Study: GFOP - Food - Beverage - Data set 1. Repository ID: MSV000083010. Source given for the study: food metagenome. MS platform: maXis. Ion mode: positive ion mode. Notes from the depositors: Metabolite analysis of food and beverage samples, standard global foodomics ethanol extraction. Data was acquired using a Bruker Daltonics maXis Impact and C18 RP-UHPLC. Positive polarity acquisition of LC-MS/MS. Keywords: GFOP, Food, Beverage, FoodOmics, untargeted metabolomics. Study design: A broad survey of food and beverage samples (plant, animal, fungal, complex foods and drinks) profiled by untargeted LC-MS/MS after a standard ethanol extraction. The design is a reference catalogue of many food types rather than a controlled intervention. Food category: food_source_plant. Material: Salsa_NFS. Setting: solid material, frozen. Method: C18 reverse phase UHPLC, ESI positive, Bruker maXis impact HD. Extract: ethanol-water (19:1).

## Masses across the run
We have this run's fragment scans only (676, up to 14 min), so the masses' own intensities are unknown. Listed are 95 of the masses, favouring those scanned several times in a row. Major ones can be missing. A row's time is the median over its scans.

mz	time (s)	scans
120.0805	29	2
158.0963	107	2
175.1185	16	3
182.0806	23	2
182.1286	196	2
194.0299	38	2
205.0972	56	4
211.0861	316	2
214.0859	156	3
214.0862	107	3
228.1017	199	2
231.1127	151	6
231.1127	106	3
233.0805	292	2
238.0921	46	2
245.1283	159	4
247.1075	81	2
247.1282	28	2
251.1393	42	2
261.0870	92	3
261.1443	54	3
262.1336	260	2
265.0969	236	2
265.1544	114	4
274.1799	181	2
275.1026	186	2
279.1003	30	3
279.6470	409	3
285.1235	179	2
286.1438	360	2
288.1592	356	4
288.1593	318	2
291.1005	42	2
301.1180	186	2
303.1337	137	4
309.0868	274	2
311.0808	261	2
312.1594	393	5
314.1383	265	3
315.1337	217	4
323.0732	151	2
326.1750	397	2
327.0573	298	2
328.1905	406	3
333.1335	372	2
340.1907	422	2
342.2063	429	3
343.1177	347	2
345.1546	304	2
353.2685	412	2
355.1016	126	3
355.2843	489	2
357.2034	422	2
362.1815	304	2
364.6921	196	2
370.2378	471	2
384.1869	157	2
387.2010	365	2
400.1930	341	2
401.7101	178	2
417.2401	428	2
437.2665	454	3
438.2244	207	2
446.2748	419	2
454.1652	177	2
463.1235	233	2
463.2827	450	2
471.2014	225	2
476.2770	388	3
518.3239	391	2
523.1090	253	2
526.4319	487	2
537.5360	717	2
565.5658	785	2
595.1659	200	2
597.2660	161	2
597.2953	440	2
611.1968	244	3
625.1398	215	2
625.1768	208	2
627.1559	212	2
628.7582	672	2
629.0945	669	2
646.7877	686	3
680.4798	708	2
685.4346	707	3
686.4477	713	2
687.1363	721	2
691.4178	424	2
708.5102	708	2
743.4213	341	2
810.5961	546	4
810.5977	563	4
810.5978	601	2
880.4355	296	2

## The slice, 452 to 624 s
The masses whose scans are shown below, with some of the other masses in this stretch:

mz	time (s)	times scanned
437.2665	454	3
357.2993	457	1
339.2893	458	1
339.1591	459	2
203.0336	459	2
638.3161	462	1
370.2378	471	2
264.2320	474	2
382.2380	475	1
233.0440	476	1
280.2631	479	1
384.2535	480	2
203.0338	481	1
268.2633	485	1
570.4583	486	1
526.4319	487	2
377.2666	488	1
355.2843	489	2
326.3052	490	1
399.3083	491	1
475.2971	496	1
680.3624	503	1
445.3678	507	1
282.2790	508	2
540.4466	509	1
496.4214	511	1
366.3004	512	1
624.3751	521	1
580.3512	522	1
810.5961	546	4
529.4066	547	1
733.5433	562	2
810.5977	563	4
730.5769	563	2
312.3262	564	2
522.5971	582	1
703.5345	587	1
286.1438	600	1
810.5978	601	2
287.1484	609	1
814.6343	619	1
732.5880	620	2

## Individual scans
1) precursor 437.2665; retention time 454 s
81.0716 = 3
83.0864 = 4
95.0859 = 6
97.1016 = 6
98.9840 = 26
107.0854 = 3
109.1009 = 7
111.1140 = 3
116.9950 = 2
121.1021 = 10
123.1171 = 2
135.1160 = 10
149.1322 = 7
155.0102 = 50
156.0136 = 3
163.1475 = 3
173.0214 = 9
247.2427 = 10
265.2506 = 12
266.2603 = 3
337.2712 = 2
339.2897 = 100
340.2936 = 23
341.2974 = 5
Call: C21H41O7P, [M+H]+: LPA 18:1 or an isomer (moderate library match). The chain is known only by its carbons and double bonds. Class: lysophosphatidic acid.
Peaks: 83.0864 C6H11+ | 95.0859 C7H11+ | 97.1016 C7H13+ | 98.9840 H4O4P+ | 107.0854 C8H11+ | 109.1009 C8H13+ | 123.1171 C9H15+ | 135.1160 C10H15+ | 149.1322 C11H17+ | 155.0102 C3H8O5P+ | 163.1475 C12H19+ | 173.0214 C3H10O6P+ | 247.2427 C18H31+ | 339.2897 C21H39O3+

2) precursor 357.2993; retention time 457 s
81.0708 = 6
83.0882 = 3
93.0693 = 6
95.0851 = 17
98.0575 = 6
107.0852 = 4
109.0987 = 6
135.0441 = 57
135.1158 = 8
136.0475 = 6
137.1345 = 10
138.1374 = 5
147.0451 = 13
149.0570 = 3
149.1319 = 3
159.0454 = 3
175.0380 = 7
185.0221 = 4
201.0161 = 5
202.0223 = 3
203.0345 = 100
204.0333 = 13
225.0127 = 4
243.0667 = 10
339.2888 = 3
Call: Ion formula C21H41O4+; adduct and structure open. A better scan would help confirm this. Some main peaks are unassigned, so the spectrum may be mixed.

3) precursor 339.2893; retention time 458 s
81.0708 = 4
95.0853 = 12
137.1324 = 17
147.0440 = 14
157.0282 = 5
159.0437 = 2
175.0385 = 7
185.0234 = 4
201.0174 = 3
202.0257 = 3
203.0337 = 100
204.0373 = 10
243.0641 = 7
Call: Tentative composition C21H39O3+. Another ion of the same compound would help confirm this. Some main peaks are unassigned, so the spectrum may be mixed.

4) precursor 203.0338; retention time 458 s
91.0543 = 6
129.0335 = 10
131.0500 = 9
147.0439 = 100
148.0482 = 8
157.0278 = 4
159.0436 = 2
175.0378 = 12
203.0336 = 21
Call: Ion formula C11H7O4+; adduct and structure open. (p = 1.00). Class: Coumarins and derivatives.
Peaks: 129.0335 C9H5O+ | 131.0500 C9H7O+ | 147.0439 C9H7O2+ | 175.0378 C10H7O3+ | 203.0336 C11H7O4+ precursor

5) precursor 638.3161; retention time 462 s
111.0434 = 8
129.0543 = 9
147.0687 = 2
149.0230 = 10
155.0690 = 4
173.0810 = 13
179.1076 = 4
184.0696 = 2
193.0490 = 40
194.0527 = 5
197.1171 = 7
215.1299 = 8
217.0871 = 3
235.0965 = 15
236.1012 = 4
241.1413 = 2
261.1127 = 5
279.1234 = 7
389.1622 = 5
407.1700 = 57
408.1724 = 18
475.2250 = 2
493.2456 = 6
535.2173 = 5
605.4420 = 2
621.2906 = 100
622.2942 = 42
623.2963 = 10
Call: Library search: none. No formula scored well. By mass alone: 173.0810 C8H13O4+, 129.0543 C6H9O3+.

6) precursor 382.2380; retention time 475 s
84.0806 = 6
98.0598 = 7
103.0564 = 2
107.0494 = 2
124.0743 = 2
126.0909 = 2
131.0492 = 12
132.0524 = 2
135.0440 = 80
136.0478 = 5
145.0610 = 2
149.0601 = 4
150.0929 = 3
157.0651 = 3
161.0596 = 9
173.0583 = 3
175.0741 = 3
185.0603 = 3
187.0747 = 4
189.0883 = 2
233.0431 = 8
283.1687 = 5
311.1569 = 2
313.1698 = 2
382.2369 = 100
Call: Ion formula C24H32NO3+; adduct and structure open. (p = 1.00). Class: Benzodioxoles.
Peaks: 84.0806 C5H10N+ | 98.0598 C5H8NO+ | 131.0492 C9H7O+ | 135.0440 C8H7O2+ | 149.0601 C9H9O2+ | 161.0596 C10H9O2+ | 187.0747 C12H11O2+ | 283.1687 C19H23O2+ | 382.2369 C24H32NO3+ precursor

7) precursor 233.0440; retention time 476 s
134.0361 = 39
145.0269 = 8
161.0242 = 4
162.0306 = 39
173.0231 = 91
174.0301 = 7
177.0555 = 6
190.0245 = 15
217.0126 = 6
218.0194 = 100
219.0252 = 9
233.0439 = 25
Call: Ion C12H9O5+, likely [M+H]+ of C12H8O5; structure open. (p = 1.00). Class: Coumarins and derivatives.
Peaks: 134.0361 C8H6O2+• | 162.0306 C9H6O3+• | 233.0439 C12H9O5+ precursor
Ranked candidates for C12H8O5 [M+H]+: 8-Hydroxybergapten, COc1c2ccoc2c(O)c2oc(=O)ccc12 (5%) | 5-Hydroxyxanthotoxin, COc1c2occc2c(O)c2ccc(=O)oc12 (5%) | 6-hydroxy-5-methoxyfuro[2,3-h]chromen-2-one, COc1c(O)c2occc2c2oc(=O)ccc12 (in silico) (3%) | not listed (87%)

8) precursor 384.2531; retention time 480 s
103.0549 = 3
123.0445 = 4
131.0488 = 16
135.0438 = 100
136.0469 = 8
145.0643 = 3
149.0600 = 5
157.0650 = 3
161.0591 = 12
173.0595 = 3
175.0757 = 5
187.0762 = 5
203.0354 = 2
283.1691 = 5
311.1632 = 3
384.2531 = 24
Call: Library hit: guineensine; C24H33NO3; [M+H]+; CC(C)CNC(=O)C=CC=CCCCCCCC=Cc1ccc2c(c1)OCO2. Branching and double-bond position are not determined by this spectrum. Belongs to Organoheterocyclic compounds > Benzodioxoles.
Peaks: 103.0549 C8H7+ | 123.0445 C7H7O2+ | 131.0488 C9H7O+ | 135.0438 C8H7O2+ | 145.0643 C10H9O+ | 149.0600 C9H9O2+ | 157.0650 C11H9O+ | 161.0591 C10H9O2+ | 173.0595 C11H9O2+ | 175.0757 C11H11O2+ | 283.1691 C19H23O2+ | 384.2531 C24H34NO3+ precursor

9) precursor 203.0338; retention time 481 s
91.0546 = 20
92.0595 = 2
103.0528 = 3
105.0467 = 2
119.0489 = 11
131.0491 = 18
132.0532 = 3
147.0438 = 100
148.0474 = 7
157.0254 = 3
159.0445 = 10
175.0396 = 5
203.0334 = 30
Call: Ion C11H7O4+, likely [M+H]+ of C11H6O4; structure open. (p = 1.00). Class: Coumarins and derivatives.
Peaks: 119.0489 C8H7O+ | 131.0491 C9H7O+ | 147.0438 C9H7O2+ | 159.0445 C10H7O2+ | 175.0396 C10H7O3+ | 203.0334 C11H7O4+ precursor

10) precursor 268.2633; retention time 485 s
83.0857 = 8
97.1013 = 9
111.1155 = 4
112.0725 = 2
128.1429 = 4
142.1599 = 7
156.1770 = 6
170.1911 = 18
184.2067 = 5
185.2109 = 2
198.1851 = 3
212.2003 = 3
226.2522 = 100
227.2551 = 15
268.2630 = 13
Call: Ion formula C17H34NO+; adduct and structure open. (p = 0.98).
Peaks: 83.0857 C6H11+ | 97.1013 C7H13+ | 170.1911 C11H24N+ | 184.2067 C12H26N+ | 226.2522 C15H32N+ | 268.2630 C17H34NO+ precursor
Ranked candidates for C17H33NO [M+H]+: CCCCC=CCCCCCCCCCNC(C)=O (in silico) (10%) | not listed (90%)

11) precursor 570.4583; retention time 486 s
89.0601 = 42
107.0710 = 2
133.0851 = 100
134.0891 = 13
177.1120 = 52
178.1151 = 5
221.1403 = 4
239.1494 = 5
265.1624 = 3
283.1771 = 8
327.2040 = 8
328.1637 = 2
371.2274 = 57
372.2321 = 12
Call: Ion C29H64NO9+, likely [M+NH4]+ of C29H60O9; structure open. (p = 0.94). Class: Organooxygen compounds.
Peaks: 89.0601 C4H9O2+ | 133.0851 C6H13O3+ | 177.1120 C8H17O4+ | 239.1494 C10H23O6+ | 371.2274 C16H35O9+
Ranked candidates for C29H60O9 [M+NH4]+: CCCCCCCCCCCC(C)OCCOCCOCCOCCOCCOCCOCCOCCO (26%) | CCCCCCCCCCCCCOCCOCCOCCOCCOCCOCCOCCOCCO (14%) | CCCCCCCCCCC(CC)OCCOCCOCCOCCOCCOCCOCCOCCO (in silico) (4%) | CCCCCCC(CCCCCC)OCCOCCOCCOCCOCCOCCOCCOCCO (in silico) (3%) | not listed (53%)

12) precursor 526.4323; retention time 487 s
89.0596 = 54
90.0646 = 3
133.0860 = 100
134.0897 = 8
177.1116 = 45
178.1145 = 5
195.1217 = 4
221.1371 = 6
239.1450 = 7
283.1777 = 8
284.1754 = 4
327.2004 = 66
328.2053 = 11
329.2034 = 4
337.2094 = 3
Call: Ion C27H60NO8+, likely [M+NH4]+ of C27H56O8; structure open. (p = 0.97). Class: Organooxygen compounds.
Peaks: 195.1217 C8H19O5+ | 327.2004 C14H31O8+
Ranked candidates for C27H56O8 [M+NH4]+: CCCCCCCCCCCCCOCCOCCOCCOCCOCCOCCOCCO (19%) | CCCCCCCCCCCC(C)OCCOCCOCCOCCOCCOCCOCCO (in silico) (10%) | not listed (71%)

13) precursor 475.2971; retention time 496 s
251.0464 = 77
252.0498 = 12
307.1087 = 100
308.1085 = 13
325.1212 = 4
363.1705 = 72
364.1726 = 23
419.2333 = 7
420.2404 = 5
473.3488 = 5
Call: Ion C28H44O4P+, likely [M+H]+ of C28H43O4P; structure open. (p = 0.90). Class: Organic phosphoric acids and derivatives.
Peaks: 251.0464 C12H12O4P+ | 307.1087 C16H20O4P+ | 363.1705 C20H28O4P+ | 419.2333 C24H36O4P+

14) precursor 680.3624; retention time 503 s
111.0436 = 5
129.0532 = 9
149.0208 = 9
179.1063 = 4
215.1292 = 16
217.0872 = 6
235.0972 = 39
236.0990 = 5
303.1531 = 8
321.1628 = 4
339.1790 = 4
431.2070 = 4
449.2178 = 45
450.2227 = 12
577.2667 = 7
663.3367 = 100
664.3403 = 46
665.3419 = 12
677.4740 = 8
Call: Tentative composition C35H54NO12+. (p = 0.51).
Peaks: 111.0436 C6H7O2+ | 235.0972 C13H15O4+ | 321.1628 C25H21+ | 431.2070 C24H31O7+ | 449.2178 C24H33O8+ | 663.3367 C35H51O12+

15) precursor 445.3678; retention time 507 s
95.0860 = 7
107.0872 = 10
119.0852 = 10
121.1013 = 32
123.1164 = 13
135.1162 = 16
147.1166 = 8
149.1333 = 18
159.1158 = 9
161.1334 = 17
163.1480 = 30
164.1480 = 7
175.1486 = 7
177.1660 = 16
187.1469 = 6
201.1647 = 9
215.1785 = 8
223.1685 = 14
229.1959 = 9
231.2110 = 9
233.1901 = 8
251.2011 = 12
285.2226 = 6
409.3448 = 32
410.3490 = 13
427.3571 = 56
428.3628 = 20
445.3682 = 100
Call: Ion formula C29H49O3+; adduct and structure open. (p = 0.99). Class: Steroids and steroid derivatives.
Peaks: 95.0860 C7H11+ | 119.0852 C9H11+ | 121.1013 C9H13+ | 123.1164 C9H15+ | 135.1162 C10H15+ | 147.1166 C11H15+ | 149.1333 C11H17+ | 159.1158 C12H15+ | 163.1480 C12H19+ | 175.1486 C13H19+ | 187.1469 C14H19+ | 215.1785 C16H23+ | 223.1685 C14H23O2+ | 231.2110 C17H27+ | 233.1901 C16H25O+ | 251.2011 C16H27O2+ | 409.3448 C29H45O+ | 427.3571 C29H47O2+ | 445.3682 C29H49O3+ precursor

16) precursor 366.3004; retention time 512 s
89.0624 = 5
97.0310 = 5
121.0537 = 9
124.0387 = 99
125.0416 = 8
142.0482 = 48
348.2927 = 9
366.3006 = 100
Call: Tentative composition C22H40NO3+. Another ion of the same compound would help confirm this. (p = 0.52)

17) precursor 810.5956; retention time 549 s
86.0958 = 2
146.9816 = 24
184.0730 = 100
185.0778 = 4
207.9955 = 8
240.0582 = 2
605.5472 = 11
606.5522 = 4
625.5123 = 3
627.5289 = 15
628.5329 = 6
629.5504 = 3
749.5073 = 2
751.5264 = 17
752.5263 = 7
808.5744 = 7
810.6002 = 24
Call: Ion formula C44H86NNaO8P+; adduct and structure open. (p = 0.95). Class: Glycerophospholipids.
Peaks: 146.9816 C2H5NaO4P+ | 605.5472 C37H74NaO4+ | 751.5264 C41H77NaO8P+ | 810.6002 C44H86NNaO8P+ precursor

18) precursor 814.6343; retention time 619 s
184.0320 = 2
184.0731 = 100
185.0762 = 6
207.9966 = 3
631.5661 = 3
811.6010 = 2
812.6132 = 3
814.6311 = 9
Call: Lipid: PC 38:2 (C46H88NO8P, [M+H]+).
Peaks: 184.0731 C5H15NO4P+ | 814.6311 C46H89NO8P+ precursor

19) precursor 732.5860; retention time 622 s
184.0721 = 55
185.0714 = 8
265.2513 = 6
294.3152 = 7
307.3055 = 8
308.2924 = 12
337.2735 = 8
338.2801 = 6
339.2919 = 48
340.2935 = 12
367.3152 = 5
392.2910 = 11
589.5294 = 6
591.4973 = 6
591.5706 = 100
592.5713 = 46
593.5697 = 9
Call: Ion formula C41H83NO7P+; adduct and structure open. (p = 0.98). Class: Glycerophospholipids.
Peaks: 265.2513 C18H33O+ | 294.3152 C20H40N+ | 337.2735 C21H37O3+ | 339.2919 C24H37N+• | 392.2910 C20H43NO4P+ | 589.5294 C35H74O4P+ | 591.5706 C39H75O3+

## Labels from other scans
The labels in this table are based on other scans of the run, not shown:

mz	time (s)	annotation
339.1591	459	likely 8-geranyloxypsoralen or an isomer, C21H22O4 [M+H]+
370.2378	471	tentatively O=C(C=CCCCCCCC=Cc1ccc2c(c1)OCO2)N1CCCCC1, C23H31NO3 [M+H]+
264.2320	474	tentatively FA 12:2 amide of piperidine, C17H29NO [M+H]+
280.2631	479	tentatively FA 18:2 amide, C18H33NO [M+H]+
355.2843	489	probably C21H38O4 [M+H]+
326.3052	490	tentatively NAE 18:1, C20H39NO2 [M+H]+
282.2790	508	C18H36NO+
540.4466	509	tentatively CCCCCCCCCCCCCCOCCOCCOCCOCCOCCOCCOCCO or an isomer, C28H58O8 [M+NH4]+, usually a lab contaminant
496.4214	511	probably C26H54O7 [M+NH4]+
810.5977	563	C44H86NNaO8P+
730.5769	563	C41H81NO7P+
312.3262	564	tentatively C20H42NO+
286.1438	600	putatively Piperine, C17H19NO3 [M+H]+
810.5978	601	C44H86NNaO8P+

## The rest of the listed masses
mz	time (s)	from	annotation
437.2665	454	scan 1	tentatively LPA 18:1 or an isomer, C21H41O7P [M+H]+
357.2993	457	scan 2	probably C21H41O4+ (the spectrum may be mixed)
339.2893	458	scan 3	tentatively C21H39O3+ (the spectrum may be mixed)
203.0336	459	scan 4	C11H7O4+
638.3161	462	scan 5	unassigned
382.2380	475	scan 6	C24H32NO3+
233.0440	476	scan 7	probably C12H8O5 [M+H]+
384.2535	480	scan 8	putatively guineensine or an isomer, C24H33NO3 [M+H]+
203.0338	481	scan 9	probably C11H6O4 [M+H]+
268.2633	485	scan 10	C17H34NO+
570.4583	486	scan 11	probably C29H60O9 [M+NH4]+
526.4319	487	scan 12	probably C27H56O8 [M+NH4]+
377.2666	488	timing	probably [M+Na]+ of the molecule that gives 355.2843 (C21H38O4)
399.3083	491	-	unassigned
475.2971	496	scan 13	probably C28H43O4P [M+H]+
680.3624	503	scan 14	tentatively C35H54NO12+
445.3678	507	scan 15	C29H49O3+
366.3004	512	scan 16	tentatively C22H40NO3+
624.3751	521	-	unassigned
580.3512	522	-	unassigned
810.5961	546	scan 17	C44H86NNaO8P+
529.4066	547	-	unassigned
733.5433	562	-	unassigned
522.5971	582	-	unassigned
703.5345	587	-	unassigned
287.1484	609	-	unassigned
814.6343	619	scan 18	PC 38:2, C46H88NO8P [M+H]+
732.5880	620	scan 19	C41H83NO7P+

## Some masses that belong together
- At 489 s, 2 masses probably come from one molecule, C21H38O4: 355.2843 [M+H]+ and 377.2666 [M+Na]+.